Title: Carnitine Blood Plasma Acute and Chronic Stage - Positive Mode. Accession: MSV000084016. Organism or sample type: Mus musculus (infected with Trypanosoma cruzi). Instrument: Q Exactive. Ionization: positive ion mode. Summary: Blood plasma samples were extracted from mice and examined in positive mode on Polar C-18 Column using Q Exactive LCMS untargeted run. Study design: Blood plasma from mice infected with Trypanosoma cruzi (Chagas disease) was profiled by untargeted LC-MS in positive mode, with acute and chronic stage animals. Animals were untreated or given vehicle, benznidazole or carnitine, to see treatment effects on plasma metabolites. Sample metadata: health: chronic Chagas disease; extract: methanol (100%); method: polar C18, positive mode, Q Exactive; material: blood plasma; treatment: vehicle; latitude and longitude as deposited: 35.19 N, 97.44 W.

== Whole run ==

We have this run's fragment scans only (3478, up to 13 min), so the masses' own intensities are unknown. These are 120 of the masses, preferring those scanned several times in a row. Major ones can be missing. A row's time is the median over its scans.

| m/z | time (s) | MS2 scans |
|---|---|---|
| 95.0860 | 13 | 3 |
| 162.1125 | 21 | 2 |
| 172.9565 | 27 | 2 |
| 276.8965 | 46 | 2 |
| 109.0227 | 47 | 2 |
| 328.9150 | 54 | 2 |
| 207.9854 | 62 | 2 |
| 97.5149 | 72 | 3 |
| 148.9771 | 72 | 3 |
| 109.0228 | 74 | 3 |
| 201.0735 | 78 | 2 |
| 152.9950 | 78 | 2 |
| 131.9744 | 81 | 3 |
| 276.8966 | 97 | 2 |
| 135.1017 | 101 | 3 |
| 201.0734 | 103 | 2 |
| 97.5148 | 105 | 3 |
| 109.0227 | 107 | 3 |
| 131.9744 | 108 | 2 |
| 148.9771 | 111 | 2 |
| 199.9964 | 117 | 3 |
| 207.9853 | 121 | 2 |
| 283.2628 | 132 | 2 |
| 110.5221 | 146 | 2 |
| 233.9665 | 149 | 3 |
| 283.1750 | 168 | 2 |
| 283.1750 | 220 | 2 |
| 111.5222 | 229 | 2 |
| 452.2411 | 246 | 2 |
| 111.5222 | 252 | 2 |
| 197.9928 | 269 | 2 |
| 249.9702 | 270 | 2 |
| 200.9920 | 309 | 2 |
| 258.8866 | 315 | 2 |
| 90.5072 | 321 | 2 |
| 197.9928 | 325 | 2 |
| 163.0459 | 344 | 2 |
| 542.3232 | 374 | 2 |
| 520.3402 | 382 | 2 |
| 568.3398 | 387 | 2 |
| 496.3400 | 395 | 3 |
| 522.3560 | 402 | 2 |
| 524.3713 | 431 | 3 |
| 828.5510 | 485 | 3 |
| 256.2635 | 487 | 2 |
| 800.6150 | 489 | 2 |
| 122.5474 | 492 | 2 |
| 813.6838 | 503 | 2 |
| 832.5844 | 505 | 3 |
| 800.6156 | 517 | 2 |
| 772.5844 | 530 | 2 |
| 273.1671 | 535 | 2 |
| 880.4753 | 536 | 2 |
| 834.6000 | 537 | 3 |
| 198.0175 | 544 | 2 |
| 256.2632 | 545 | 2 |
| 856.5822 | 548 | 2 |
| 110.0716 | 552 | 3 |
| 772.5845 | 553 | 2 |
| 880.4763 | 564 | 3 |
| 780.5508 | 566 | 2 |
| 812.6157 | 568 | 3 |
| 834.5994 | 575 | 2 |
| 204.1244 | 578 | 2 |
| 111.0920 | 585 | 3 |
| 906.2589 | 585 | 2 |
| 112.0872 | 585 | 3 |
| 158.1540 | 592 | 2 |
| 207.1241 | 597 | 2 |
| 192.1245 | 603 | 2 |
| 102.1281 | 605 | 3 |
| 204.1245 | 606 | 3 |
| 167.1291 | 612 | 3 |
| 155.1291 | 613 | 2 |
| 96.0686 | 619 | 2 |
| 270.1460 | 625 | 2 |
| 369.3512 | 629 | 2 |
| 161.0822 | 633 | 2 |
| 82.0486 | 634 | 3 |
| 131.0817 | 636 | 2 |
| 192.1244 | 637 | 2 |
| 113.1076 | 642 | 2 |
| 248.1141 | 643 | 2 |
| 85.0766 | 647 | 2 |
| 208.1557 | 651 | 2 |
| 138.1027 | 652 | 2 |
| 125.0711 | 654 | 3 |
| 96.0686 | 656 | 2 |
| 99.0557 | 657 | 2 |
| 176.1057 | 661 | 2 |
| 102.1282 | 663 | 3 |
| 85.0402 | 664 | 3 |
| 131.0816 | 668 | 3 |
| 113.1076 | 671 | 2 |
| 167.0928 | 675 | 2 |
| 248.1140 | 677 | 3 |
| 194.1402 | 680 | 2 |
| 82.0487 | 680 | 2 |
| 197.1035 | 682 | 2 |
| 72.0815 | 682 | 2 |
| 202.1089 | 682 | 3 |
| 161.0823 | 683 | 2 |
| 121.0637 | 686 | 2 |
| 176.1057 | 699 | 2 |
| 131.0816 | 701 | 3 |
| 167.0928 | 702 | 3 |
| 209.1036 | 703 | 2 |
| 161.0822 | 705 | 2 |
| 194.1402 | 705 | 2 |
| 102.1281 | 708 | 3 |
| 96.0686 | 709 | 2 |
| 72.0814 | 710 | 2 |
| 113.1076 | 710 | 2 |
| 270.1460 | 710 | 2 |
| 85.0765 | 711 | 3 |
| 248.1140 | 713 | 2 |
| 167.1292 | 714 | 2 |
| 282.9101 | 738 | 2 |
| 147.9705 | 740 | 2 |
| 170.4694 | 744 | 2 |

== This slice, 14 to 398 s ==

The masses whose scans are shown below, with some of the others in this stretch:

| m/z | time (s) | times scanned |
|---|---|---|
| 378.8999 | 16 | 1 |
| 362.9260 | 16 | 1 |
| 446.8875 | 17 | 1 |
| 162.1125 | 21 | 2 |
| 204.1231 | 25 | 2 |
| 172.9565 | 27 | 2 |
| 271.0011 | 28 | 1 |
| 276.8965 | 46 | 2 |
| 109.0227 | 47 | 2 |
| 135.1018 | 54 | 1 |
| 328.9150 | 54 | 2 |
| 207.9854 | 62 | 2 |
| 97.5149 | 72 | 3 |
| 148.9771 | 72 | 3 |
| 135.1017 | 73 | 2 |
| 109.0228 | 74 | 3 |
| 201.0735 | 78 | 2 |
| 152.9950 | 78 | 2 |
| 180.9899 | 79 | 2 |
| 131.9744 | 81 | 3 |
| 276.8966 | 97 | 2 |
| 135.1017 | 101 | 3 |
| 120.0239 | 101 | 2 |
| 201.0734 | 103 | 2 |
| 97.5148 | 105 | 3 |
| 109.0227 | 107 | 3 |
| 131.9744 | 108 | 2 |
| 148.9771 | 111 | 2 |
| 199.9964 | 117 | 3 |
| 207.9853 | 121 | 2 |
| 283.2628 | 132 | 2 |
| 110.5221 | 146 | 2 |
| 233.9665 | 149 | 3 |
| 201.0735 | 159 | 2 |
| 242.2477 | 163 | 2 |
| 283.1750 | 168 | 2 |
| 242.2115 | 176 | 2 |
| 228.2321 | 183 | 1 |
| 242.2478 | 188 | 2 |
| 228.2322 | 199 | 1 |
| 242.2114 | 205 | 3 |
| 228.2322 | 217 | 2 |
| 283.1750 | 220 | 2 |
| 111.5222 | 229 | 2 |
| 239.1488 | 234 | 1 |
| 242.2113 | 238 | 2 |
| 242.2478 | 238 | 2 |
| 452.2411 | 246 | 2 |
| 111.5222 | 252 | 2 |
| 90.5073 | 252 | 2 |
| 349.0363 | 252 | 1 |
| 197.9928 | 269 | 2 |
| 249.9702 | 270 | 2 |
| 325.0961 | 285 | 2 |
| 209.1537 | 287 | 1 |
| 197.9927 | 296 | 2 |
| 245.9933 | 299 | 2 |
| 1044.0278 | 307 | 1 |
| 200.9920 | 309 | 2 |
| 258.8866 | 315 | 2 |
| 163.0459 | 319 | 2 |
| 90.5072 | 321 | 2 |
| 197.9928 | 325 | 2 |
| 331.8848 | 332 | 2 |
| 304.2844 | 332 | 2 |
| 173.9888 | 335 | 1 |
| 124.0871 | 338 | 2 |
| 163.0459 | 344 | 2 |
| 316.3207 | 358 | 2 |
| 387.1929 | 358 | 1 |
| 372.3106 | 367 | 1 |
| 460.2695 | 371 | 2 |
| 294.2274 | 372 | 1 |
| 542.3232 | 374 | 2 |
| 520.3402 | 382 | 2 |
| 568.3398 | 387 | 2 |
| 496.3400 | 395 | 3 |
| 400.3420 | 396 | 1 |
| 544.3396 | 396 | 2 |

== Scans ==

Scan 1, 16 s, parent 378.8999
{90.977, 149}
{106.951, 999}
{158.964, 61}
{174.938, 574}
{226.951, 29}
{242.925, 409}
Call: Likely inorganic or metal-containing ion.

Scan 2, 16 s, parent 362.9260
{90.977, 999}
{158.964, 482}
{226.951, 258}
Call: Likely salt cluster ion.

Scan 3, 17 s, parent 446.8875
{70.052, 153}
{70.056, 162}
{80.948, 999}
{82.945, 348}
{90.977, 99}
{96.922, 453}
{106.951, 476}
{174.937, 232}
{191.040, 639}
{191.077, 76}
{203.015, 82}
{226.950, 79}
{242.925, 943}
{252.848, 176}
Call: Likely inorganic or metal-containing ion.

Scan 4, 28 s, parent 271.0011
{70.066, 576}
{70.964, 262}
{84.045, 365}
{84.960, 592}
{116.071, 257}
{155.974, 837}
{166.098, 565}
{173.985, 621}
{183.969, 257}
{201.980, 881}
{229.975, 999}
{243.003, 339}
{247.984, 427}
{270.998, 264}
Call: Likely inorganic or metal-containing ion.

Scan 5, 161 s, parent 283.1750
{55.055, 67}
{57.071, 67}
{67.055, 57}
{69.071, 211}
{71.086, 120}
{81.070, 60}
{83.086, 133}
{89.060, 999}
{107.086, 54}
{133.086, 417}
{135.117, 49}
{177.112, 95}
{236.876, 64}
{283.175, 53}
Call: [M+H]+ of C12H26O7: Hexaethylene glycol, OCCOCCOCCOCCOCCOCCO.
Chance of each structure for C12H26O7 [M+H]+: Hexaethylene glycol, OCCOCCOCCOCCOCCOCCO (0.91); something else (0.09)
Annotated peaks: 55.055 C4H7+; 57.071 C4H9+; 67.055 C5H7+; 69.071 C5H9+; 71.086 C5H11+; 81.070 C6H9+; 83.086 C6H11+; 89.060 C4H9O2+ (*CCOCCO); 107.086 C8H11+; 133.086 C6H13O3+ (*CCOCCOCCO); 135.117 C10H15+; 177.112 C8H17O4+ (*CCOCCOCCOCCO); 283.175 C12H27O7+ precursor

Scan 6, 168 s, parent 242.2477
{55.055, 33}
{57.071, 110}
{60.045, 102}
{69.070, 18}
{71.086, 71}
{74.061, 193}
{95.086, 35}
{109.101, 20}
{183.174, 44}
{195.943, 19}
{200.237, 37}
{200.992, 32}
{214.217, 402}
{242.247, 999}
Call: Likely formula C15H31NO ([M+H]+, ion C15H32NO+).
Annotated peaks: 55.055 C4H7+; 57.071 C4H9+; 60.045 C2H6NO+; 69.070 C5H9+; 71.086 C5H11+; 74.061 C3H8NO+; 95.086 C7H11+; 109.101 C8H13+; 183.174 C12H23O+; 214.217 C13H28NO+; 242.247 C15H32NO+ precursor

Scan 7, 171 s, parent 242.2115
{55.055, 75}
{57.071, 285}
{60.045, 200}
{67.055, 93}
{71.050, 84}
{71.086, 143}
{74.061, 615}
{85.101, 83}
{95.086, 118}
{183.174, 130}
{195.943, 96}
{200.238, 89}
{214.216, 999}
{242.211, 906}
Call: Composition C14H28NO2+; not identified further.
Annotated peaks: 55.055 C4H7+; 57.071 C4H9+; 60.045 C2H6NO+; 67.055 C5H7+; 71.050 C4H7O+; 71.086 C5H11+; 74.061 C3H8NO+; 85.101 C6H13+; 95.086 C7H11+; 183.174 C12H23O+; 214.216 C13H28NO+; 242.211 C14H28NO2+ precursor

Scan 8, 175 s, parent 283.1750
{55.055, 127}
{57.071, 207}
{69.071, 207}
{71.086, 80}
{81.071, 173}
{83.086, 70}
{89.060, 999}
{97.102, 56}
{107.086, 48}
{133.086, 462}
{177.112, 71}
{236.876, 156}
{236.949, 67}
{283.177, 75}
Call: [M+H]+ of C12H26O7: Hexaethylene glycol, OCCOCCOCCOCCOCCOCCO.
Chance of each structure for C12H26O7 [M+H]+: Hexaethylene glycol, OCCOCCOCCOCCOCCOCCO (0.91); something else (0.09)
Annotated peaks: 55.055 C4H7+; 57.071 C4H9+; 69.071 C5H9+; 71.086 C5H11+; 81.071 C6H9+; 83.086 C6H11+; 89.060 C4H9O2+ (*CCOCCO); 97.102 C7H13+; 107.086 C8H11+; 133.086 C6H13O3+ (*CCOCCOCCO); 177.112 C8H17O4+ (*CCOCCOCCOCCO); 283.177 C12H27O7+ precursor

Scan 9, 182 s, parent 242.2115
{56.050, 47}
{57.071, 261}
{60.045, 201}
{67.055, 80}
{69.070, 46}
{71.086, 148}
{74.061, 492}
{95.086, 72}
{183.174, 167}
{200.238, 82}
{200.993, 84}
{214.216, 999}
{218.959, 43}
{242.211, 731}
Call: Composition C14H28NO2+; not identified further.
Annotated peaks: 56.050 C3H6N+; 57.071 C4H9+; 60.045 C2H6NO+; 67.055 C5H7+; 69.070 C5H9+; 71.086 C5H11+; 74.061 C3H8NO+; 95.086 C7H11+; 183.174 C12H23O+; 214.216 C13H28NO+; 242.211 C14H28NO2+ precursor

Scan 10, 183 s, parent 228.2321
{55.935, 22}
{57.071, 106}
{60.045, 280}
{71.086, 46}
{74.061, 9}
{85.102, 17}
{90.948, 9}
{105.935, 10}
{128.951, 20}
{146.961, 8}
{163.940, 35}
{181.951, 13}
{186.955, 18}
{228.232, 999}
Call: Likely formula C14H29NO ([M+H]+, ion C14H30NO+).
Chance of each structure for C14H29NO [M+H]+: N-dodecylacetamide, CCCCCCCCCCCCNC(C)=O (0.48); something else (0.52)
Annotated peaks: 57.071 C4H9+; 60.045 C2H6NO+; 71.086 C5H11+; 85.102 C6H13+; 228.232 C14H30NO+ precursor

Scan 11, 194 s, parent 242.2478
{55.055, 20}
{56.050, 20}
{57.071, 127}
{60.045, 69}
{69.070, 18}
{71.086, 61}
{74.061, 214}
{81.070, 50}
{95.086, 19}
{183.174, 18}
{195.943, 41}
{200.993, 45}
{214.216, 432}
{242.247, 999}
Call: Likely formula C15H31NO ([M+H]+, ion C15H32NO+).
Annotated peaks: 55.055 C4H7+; 56.050 C3H6N+; 57.071 C4H9+; 60.045 C2H6NO+; 69.070 C5H9+; 71.086 C5H11+; 74.061 C3H8NO+; 81.070 C6H9+; 95.086 C7H11+; 183.174 C12H23O+; 214.216 C13H28NO+; 242.247 C15H32NO+ precursor

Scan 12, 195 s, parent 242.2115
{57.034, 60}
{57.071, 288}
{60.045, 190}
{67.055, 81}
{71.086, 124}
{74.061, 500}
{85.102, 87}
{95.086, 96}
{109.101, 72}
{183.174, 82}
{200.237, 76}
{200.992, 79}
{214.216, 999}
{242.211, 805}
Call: Composition C14H28NO2+; not identified further.
Annotated peaks: 57.034 C3H5O+; 57.071 C4H9+; 60.045 C2H6NO+; 67.055 C5H7+; 71.086 C5H11+; 74.061 C3H8NO+; 85.102 C6H13+; 95.086 C7H11+; 109.101 C8H13+; 183.174 C12H23O+; 214.216 C13H28NO+; 242.211 C14H28NO2+ precursor

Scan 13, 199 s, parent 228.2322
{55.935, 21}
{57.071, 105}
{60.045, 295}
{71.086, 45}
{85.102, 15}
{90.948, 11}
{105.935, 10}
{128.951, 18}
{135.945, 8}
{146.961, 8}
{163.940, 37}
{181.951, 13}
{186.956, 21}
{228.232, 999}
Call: Likely formula C14H29NO ([M+H]+, ion C14H30NO+).
Chance of each structure for C14H29NO [M+H]+: N-dodecylacetamide, CCCCCCCCCCCCNC(C)=O (0.48); something else (0.52)
Annotated peaks: 57.071 C4H9+; 60.045 C2H6NO+; 71.086 C5H11+; 85.102 C6H13+; 228.232 C14H30NO+ precursor

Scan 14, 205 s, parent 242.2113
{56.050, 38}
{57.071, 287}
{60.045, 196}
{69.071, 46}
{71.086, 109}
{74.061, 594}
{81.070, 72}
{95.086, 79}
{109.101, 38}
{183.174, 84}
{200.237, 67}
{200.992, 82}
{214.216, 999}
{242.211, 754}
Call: Composition C14H28NO2+; not identified further.
Annotated peaks: 57.071 C4H9+; 60.045 C2H6NO+; 69.071 C5H9+; 71.086 C5H11+; 74.061 C3H8NO+; 81.070 C6H9+; 95.086 C7H11+; 183.174 C12H23O+; 214.216 C13H28NO+; 242.211 C14H28NO2+ precursor

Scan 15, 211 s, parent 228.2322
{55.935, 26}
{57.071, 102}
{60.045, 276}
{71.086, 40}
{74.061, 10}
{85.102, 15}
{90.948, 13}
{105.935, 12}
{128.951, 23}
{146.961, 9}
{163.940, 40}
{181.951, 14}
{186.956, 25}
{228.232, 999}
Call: Likely formula C14H29NO ([M+H]+, ion C14H30NO+).
Chance of each structure for C14H29NO [M+H]+: N-dodecylacetamide, CCCCCCCCCCCCNC(C)=O (0.48); something else (0.52)
Annotated peaks: 57.071 C4H9+; 60.045 C2H6NO+; 71.086 C5H11+; 85.102 C6H13+; 228.232 C14H30NO+ precursor

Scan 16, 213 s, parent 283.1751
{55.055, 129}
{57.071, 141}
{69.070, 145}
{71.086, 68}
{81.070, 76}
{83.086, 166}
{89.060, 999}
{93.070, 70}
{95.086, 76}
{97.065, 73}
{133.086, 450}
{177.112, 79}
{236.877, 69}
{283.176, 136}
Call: [M+H]+ of C12H26O7: Hexaethylene glycol, OCCOCCOCCOCCOCCOCCO.
Chance of each structure for C12H26O7 [M+H]+: Hexaethylene glycol, OCCOCCOCCOCCOCCOCCO (0.91); something else (0.09)
Annotated peaks: 55.055 C4H7+; 57.071 C4H9+; 69.070 C5H9+; 71.086 C5H11+; 81.070 C6H9+; 83.086 C6H11+; 89.060 C4H9O2+ (*CCOCCO); 93.070 C7H9+; 95.086 C7H11+; 97.065 C6H9O+; 133.086 C6H13O3+ (*CCOCCOCCO); 177.112 C8H17O4+ (*CCOCCOCCOCCO); 283.176 C12H27O7+ precursor

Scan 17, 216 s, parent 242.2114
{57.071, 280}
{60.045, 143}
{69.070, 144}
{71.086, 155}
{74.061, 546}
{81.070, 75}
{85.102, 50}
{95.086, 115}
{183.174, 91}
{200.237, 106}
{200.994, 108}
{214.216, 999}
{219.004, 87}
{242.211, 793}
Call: Composition C14H28NO2+; not identified further.
Annotated peaks: 57.071 C4H9+; 60.045 C2H6NO+; 69.070 C5H9+; 71.086 C5H11+; 74.061 C3H8NO+; 81.070 C6H9+; 85.102 C6H13+; 95.086 C7H11+; 183.174 C12H23O+; 214.216 C13H28NO+; 242.211 C14H28NO2+ precursor

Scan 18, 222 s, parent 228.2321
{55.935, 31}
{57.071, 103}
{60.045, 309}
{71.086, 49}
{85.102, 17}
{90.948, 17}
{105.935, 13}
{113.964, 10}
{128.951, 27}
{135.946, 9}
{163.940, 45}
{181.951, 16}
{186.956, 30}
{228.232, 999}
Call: Likely formula C14H29NO ([M+H]+, ion C14H30NO+).
Chance of each structure for C14H29NO [M+H]+: N-dodecylacetamide, CCCCCCCCCCCCNC(C)=O (0.48); something else (0.52)
Annotated peaks: 57.071 C4H9+; 60.045 C2H6NO+; 71.086 C5H11+; 85.102 C6H13+; 228.232 C14H30NO+ precursor

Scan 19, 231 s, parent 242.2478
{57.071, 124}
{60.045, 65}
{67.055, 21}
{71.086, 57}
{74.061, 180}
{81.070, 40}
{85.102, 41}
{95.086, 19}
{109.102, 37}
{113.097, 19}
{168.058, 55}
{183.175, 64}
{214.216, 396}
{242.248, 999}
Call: Likely formula C15H31NO ([M+H]+, ion C15H32NO+).
Annotated peaks: 57.071 C4H9+; 60.045 C2H6NO+; 67.055 C5H7+; 71.086 C5H11+; 74.061 C3H8NO+; 81.070 C6H9+; 85.102 C6H13+; 95.086 C7H11+; 109.102 C8H13+; 113.097 C7H13O+; 183.175 C12H23O+; 214.216 C13H28NO+; 242.248 C15H32NO+ precursor

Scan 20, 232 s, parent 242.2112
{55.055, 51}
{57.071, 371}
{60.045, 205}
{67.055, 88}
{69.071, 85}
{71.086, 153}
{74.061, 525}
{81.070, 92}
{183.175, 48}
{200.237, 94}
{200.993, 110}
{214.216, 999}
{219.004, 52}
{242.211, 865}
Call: Composition C14H28NO2+; not identified further.
Annotated peaks: 55.055 C4H7+; 57.071 C4H9+; 60.045 C2H6NO+; 67.055 C5H7+; 69.071 C5H9+; 71.086 C5H11+; 74.061 C3H8NO+; 81.070 C6H9+; 183.175 C12H23O+; 214.216 C13H28NO+; 242.211 C14H28NO2+ precursor

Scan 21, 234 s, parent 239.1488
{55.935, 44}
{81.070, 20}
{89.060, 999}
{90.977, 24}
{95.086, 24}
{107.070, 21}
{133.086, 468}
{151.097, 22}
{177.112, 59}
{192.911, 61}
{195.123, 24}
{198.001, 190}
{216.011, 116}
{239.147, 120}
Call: Composition C10H23O6+; not identified further.
Annotated peaks: 89.060 C4H9O2+; 133.086 C6H13O3+; 177.112 C8H17O4+; 239.147 C10H23O6+ precursor

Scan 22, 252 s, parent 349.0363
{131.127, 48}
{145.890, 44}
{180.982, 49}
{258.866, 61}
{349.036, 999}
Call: Likely inorganic or metal-containing ion.

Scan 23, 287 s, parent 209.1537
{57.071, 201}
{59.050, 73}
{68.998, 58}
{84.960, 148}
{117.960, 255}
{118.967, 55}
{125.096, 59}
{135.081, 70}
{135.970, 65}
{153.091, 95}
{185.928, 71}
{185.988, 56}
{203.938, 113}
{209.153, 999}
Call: Ion formula probably C13H21O2+.

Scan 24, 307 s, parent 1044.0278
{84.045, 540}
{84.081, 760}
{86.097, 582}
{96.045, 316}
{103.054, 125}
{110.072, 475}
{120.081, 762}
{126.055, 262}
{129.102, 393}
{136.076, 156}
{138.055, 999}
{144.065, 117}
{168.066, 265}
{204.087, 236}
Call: Low-mass fragments fit 168.066 C8H10NO3+, 144.065 C6H10NO3+, 138.055 C7H8NO2+, 136.076 C8H10NO+, 120.081 C8H10N+, 110.072 C5H8N3+, 103.054 C8H7+, 96.045 C5H6NO+, 86.097 C5H12N+, 84.081 C5H10N+, 84.045 C4H6NO+.

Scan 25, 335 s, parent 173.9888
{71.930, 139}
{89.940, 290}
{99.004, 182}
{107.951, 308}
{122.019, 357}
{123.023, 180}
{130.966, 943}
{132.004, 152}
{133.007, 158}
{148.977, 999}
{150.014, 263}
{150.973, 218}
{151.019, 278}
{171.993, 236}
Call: Likely inorganic or metal-containing ion.

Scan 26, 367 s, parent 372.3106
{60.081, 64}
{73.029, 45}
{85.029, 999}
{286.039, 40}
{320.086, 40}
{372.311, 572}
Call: Composition C21H42NO4+; not identified further.
Annotated peaks: 60.081 C3H10N+; 73.029 C3H5O2+; 85.029 C4H5O2+; 372.311 C21H42NO4+ precursor

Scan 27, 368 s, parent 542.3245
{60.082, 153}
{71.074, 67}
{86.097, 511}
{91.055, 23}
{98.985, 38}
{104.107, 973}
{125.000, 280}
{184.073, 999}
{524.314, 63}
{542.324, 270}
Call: Level 3: LPC 20:5 | C28H48NO7P | [M+H]+. Double-bond position and branching are not determined.
Annotated peaks: 60.082 C3H10N+; 86.097 C5H12N+; 104.107 C5H14NO+; 125.000 C2H6O4P+; 184.073 C5H15NO4P+; 524.314 C28H47NO6P+; 542.324 C28H49NO7P+ precursor

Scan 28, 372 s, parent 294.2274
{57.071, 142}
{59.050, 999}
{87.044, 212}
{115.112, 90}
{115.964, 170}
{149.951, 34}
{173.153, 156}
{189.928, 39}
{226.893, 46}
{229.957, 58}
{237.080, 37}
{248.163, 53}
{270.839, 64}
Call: Likely formula C14H28O5 ([M+NH4]+, ion C14H32NO5+).
Annotated peaks: 57.071 C4H9+; 59.050 C3H7O+; 87.044 C4H7O2+; 115.112 C7H15O+; 173.153 C10H21O2+

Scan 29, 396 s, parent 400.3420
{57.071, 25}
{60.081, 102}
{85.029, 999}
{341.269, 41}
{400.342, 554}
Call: Composition C23H46NO4+; not identified further.
Annotated peaks: 60.081 C3H10N+; 85.029 C4H5O2+; 341.269 C20H37O4+; 400.342 C23H46NO4+ precursor

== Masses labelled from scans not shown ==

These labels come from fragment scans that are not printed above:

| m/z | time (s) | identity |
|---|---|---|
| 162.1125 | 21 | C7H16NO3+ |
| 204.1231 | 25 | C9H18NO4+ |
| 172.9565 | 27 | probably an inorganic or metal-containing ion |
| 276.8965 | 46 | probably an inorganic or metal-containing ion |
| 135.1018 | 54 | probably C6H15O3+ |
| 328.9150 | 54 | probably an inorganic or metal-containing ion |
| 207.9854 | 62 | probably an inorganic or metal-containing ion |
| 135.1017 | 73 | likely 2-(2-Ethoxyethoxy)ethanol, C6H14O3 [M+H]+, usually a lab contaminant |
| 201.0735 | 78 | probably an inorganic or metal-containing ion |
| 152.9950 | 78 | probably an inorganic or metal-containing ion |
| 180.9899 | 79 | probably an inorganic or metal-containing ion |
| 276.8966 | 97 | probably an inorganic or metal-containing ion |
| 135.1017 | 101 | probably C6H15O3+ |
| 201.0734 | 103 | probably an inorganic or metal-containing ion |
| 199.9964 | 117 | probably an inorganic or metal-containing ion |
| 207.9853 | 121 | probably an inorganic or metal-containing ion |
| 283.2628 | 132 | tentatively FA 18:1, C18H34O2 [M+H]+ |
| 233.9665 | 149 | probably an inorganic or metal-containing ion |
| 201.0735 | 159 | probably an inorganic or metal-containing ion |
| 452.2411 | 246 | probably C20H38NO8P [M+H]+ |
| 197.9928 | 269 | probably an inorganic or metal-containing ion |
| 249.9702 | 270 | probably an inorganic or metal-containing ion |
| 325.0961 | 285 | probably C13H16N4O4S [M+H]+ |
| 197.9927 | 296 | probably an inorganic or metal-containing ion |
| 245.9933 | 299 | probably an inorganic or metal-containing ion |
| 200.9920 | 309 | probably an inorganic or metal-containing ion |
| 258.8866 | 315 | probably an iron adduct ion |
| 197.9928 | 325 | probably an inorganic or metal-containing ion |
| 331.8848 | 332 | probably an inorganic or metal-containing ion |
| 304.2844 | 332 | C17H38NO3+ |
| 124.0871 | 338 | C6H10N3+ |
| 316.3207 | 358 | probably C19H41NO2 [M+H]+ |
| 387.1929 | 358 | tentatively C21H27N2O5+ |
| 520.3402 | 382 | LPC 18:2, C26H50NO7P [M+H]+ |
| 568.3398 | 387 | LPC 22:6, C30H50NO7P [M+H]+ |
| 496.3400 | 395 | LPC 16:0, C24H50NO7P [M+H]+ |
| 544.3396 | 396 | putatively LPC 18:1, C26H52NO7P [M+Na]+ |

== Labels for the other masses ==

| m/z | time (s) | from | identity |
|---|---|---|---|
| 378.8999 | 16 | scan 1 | probably an inorganic or metal-containing ion |
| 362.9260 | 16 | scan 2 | probably a salt cluster ion |
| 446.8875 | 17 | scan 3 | probably an inorganic or metal-containing ion |
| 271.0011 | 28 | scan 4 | probably an inorganic or metal-containing ion |
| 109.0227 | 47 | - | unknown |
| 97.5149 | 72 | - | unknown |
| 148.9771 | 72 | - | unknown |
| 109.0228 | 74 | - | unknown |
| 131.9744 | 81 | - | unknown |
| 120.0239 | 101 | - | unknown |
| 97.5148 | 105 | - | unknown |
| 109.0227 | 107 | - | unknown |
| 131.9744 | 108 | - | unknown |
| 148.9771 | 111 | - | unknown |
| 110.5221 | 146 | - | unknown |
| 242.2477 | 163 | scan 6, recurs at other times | probably C15H31NO [M+H]+ (perhaps background, or a peak's tail) |
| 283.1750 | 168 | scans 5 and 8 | Hexaethylene glycol, C12H26O7 [M+H]+, usually a lab contaminant |
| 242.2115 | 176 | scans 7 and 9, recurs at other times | C14H28NO2+ (perhaps background, or a peak's tail) |
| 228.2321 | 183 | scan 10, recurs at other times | probably C14H29NO [M+H]+ (perhaps background, or a peak's tail) |
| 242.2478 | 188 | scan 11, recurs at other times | probably C15H31NO [M+H]+ (perhaps background, or a peak's tail) |
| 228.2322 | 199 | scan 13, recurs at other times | probably C14H29NO [M+H]+ (perhaps background, or a peak's tail) |
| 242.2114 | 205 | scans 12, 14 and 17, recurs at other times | C14H28NO2+ (perhaps background, or a peak's tail) |
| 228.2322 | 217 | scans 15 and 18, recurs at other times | probably C14H29NO [M+H]+ (perhaps background, or a peak's tail) |
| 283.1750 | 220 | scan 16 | Hexaethylene glycol, C12H26O7 [M+H]+, usually a lab contaminant |
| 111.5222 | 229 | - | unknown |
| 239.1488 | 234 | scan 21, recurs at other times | C10H23O6+ (perhaps background, or a peak's tail) |
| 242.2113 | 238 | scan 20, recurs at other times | C14H28NO2+ (perhaps background, or a peak's tail) |
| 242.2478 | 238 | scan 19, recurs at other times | probably C15H31NO [M+H]+ (perhaps background, or a peak's tail) |
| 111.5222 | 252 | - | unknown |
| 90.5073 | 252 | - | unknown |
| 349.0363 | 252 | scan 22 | probably an inorganic or metal-containing ion |
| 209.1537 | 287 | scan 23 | tentatively C13H21O2+ |
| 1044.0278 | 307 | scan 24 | unknown |
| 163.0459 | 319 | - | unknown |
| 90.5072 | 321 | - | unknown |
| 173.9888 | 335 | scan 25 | probably an inorganic or metal-containing ion |
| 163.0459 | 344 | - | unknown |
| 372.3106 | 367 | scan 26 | C21H42NO4+ |
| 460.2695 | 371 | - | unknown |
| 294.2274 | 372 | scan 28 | probably C14H28O5 [M+NH4]+ |
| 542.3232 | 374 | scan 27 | LPC 20:5, C28H48NO7P [M+H]+ |
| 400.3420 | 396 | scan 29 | C23H46NO4+ |